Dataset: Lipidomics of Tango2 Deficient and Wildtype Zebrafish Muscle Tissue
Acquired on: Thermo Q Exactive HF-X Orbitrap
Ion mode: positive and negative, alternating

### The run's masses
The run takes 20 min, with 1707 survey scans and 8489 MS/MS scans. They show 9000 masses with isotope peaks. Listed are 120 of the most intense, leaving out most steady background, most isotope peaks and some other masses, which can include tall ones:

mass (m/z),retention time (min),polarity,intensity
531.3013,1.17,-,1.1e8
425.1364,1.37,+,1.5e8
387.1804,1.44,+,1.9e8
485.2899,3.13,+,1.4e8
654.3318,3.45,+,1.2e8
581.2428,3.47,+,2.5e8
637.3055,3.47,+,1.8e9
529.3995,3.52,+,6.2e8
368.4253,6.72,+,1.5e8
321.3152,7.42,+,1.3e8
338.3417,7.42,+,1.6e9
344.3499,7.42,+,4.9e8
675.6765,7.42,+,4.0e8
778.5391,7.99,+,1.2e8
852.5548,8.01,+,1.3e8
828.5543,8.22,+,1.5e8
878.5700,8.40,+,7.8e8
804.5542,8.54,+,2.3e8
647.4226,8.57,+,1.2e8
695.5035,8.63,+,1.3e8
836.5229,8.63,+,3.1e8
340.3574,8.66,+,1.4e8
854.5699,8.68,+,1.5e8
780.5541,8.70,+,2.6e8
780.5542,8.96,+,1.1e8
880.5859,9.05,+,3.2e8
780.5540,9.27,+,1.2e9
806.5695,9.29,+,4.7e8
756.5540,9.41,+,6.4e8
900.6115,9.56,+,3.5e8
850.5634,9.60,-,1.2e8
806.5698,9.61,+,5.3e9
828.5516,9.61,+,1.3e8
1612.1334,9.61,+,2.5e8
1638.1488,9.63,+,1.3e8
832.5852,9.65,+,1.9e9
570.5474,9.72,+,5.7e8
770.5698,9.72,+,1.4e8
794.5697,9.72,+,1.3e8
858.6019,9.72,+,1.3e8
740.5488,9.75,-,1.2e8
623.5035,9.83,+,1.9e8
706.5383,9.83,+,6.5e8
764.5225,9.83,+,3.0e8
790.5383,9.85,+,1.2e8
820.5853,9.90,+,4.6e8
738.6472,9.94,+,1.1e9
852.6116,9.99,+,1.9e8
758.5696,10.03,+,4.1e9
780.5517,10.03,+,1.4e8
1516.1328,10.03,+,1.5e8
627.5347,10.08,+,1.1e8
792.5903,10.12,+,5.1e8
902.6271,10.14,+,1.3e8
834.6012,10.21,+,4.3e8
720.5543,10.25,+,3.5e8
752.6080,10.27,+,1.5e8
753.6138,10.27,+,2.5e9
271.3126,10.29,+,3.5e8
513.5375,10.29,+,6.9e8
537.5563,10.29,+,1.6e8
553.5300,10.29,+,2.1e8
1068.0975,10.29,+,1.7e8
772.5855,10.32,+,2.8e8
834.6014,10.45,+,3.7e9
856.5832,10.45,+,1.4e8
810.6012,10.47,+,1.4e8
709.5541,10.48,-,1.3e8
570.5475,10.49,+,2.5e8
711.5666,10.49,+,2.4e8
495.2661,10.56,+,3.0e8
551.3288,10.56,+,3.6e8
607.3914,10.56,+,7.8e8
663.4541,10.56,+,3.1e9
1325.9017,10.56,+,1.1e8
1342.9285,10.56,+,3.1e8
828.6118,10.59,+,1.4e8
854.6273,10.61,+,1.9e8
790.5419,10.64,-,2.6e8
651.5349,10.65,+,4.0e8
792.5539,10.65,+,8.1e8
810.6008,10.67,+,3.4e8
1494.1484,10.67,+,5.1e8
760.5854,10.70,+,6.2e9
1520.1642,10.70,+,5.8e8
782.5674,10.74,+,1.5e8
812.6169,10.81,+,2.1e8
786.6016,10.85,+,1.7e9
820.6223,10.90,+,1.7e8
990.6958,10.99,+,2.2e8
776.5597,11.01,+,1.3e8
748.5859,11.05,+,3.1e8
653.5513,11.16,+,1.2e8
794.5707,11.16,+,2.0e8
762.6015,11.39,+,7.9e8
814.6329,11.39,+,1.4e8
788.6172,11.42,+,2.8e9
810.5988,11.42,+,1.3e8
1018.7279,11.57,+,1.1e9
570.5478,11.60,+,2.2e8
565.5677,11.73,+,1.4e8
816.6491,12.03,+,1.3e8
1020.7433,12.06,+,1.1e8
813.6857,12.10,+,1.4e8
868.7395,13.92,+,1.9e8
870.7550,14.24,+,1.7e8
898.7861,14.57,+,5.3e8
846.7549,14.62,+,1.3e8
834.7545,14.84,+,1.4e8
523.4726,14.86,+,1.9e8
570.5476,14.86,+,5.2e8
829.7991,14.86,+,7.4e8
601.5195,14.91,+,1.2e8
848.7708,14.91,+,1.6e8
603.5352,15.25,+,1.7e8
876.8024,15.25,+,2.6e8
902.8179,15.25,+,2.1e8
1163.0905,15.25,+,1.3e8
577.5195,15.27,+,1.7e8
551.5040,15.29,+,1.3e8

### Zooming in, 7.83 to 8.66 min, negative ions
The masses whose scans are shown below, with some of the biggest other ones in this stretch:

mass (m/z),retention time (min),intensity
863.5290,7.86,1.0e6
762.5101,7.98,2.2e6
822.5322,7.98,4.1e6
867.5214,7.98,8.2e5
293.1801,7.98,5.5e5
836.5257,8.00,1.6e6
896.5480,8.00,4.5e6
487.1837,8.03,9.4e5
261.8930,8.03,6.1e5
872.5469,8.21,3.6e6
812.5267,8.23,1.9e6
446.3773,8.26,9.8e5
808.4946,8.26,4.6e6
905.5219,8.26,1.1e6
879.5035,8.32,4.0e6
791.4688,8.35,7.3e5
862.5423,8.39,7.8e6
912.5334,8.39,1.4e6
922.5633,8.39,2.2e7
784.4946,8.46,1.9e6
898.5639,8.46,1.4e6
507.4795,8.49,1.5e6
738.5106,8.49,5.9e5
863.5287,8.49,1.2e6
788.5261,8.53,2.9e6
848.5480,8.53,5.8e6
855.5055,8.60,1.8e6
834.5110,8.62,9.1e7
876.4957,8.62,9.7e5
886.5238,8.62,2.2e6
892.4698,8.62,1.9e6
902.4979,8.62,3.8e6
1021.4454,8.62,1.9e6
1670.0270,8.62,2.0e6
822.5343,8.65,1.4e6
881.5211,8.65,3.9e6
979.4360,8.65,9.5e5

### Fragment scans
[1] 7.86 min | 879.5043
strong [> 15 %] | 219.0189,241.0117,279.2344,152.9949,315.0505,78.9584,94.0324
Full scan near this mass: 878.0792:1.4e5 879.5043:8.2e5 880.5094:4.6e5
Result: Tentative composition C47H76O13P-.

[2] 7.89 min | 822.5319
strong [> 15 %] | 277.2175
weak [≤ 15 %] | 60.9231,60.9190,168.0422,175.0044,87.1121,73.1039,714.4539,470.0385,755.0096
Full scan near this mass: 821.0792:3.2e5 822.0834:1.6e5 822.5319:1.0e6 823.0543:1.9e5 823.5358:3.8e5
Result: Tentative composition C45H77NO10P-.
Fragment ions:
  277.2175 = C18H29O2-

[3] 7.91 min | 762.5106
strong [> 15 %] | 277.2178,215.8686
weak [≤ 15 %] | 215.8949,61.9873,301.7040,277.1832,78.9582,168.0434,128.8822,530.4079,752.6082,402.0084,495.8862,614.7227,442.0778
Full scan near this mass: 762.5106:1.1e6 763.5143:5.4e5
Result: Tentative composition C43H73NO8P-. This ion alone may not settle the call.
Fragment ions:
  277.1832 = C17H25O3-
  277.2178 = C18H29O2-

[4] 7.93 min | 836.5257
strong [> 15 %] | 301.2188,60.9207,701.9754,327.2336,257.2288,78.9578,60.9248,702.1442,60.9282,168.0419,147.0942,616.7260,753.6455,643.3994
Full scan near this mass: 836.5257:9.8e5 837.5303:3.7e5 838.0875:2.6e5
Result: The ion is C49H75NO8P-. This ion alone may not settle the call.

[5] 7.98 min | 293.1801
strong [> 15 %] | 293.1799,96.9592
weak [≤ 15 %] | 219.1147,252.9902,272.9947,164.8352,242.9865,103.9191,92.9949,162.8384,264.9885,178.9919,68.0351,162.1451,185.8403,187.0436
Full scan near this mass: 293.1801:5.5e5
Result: C14H29O4S-; most likely C14H30O4S as [M-H]-. No structure assigned.

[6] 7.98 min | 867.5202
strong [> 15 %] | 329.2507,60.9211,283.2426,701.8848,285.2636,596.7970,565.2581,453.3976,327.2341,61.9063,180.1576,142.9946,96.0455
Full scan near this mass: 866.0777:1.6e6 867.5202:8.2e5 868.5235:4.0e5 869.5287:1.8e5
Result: Tentative composition C50H76O10P-.

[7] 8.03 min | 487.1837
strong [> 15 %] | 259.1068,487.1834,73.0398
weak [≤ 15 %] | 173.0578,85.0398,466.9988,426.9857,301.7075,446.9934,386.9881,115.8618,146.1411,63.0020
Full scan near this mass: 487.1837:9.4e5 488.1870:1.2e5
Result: By mass alone: 173.0578 C6H9N2O4-. Tentative formulas, best first: C22H25F2N8OS-, score 0.09. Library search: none.

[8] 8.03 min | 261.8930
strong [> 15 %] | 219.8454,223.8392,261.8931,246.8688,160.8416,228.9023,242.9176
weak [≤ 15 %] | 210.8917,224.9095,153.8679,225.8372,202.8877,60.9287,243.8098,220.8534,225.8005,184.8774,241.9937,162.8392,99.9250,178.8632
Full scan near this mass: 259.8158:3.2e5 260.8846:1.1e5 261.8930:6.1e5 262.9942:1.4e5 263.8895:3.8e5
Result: Likely inorganic or metal-containing ion.

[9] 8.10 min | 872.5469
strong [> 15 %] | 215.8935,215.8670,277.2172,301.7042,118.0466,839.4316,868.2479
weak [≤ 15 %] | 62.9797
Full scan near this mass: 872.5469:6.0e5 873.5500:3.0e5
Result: Tentative composition C49H79NO10P-. Much of the strong signal is not assigned to this ion.

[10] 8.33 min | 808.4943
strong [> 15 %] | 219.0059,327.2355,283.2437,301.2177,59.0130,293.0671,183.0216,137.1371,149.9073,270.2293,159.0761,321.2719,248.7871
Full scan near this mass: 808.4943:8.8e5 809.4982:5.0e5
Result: The ion is C47H71NO8P-. This scan alone may not settle the call.

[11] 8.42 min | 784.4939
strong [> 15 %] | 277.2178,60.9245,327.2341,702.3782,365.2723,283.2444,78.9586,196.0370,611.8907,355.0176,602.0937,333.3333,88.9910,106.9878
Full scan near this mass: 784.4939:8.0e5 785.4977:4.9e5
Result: C45H71NO8P-; most likely C45H72NO8P as [M-H]-. No structure assigned. Class: Glycerophospholipids.
Fragment ions:
  78.9586 = O3P-
  277.2178 = C18H29O2-
  283.2444 = C21H31-
  327.2341 = C22H31O2-
  365.2723 = C22H37O4-

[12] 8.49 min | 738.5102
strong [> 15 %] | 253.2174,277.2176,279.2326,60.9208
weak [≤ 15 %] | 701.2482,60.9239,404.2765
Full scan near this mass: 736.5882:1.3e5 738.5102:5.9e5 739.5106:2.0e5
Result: C41H73NO8P-; most likely C41H74NO8P as [M-H]-. No structure assigned. Class: Glycerophospholipids.
Fragment ions:
  253.2174 = C16H29O2-
  277.2176 = C18H29O2-
Chance of each structure for C41H74NO8P [M-H]-:
  CCC=CCC=CCC=CCCCCCCCC(=O)OC(COC(=O)CCCCCCCC=CCCCCCC)COP(=O)(O)OCCN(C)C 23%
  CCC=CCC=CCC=CCCCCCCCC(=O)OCC(COP(=O)(O)OCCN(C)C)OC(=O)CCCCCCCC=CCCCCCC 16%
  something else 61%

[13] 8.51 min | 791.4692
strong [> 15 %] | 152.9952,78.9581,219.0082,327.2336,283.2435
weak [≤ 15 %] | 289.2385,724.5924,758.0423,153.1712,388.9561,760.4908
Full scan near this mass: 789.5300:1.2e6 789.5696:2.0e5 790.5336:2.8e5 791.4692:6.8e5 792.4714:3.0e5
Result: phosphatidic acid; PA 22:6_22:6; C47H69O8P; [M-H]-.
Fragment ions:
  219.0082 = C7H8O6P-
  283.2435 = C21H31-
  327.2336 = C22H31O2-

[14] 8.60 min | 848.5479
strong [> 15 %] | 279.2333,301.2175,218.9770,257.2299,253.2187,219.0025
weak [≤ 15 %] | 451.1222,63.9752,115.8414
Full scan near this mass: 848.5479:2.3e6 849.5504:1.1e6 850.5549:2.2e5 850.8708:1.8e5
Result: C47H79NO10P-; most likely C46H78NO8P as [M+HCOO]-. No structure assigned. Class: Glycerophospholipids.
Fragment ions:
  253.2187 = C16H29O2-
  279.2333 = C18H31O2-
  301.2175 = C20H29O2-

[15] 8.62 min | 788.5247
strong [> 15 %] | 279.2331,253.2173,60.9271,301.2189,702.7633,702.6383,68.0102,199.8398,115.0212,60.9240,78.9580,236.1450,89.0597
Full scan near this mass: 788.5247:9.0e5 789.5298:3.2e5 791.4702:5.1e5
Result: Tentatively the lipid PE 40:7 (C45H76NO8P, [M-H]-).

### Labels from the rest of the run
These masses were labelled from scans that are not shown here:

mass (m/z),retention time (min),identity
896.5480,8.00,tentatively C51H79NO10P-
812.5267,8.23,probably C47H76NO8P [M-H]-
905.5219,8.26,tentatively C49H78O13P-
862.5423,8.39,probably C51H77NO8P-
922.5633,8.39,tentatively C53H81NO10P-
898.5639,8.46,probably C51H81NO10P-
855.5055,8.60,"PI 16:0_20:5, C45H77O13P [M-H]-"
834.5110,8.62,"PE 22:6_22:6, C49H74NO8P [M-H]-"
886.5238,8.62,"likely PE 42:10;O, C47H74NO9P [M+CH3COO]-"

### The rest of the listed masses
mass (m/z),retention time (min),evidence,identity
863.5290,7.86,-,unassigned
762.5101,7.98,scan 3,tentatively C43H73NO8P-
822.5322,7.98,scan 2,tentatively C45H77NO10P-
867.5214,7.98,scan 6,tentatively C50H76O10P-
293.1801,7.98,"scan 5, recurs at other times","probably C14H30O4S [M-H]- (perhaps background, or a peak's tail)"
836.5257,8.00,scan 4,probably C49H75NO8P-
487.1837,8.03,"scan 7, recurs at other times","unassigned (perhaps background, or a peak's tail)"
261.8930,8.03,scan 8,probably an inorganic or metal-containing ion
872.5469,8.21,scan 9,tentatively C49H79NO10P- (the spectrum may be mixed)
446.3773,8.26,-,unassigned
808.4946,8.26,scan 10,probably C47H71NO8P-
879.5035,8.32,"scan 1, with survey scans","probably an isotope peak of 878.5002, and not the ion that its scan alone suggests"
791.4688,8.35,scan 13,"PA 22:6_22:6, C47H69O8P [M-H]-"
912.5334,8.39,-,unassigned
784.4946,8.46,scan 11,probably C45H72NO8P [M-H]-
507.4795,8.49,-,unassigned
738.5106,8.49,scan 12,probably C41H74NO8P [M-H]-
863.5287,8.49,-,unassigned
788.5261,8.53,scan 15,"tentatively PE 40:7, C45H76NO8P [M-H]-"
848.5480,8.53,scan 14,probably C46H78NO8P [M+HCOO]-
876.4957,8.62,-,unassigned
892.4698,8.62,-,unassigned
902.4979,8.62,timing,probably [M-H+HCOONa]- of the molecule that gives 834.5110 (PE 22:6_22:6)
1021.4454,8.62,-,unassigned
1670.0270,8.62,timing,probably [2M-H]- of the molecule that gives 834.5110 (PE 22:6_22:6)
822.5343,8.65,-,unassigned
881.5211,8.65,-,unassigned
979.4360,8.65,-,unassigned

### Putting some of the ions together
- At 8.62 min, 3 masses probably come from one molecule, PE 22:6_22:6 (C49H74NO8P): 834.5110 [M-H]-, 902.4979 [M-H+HCOONa]- and 1670.0270 [2M-H]-.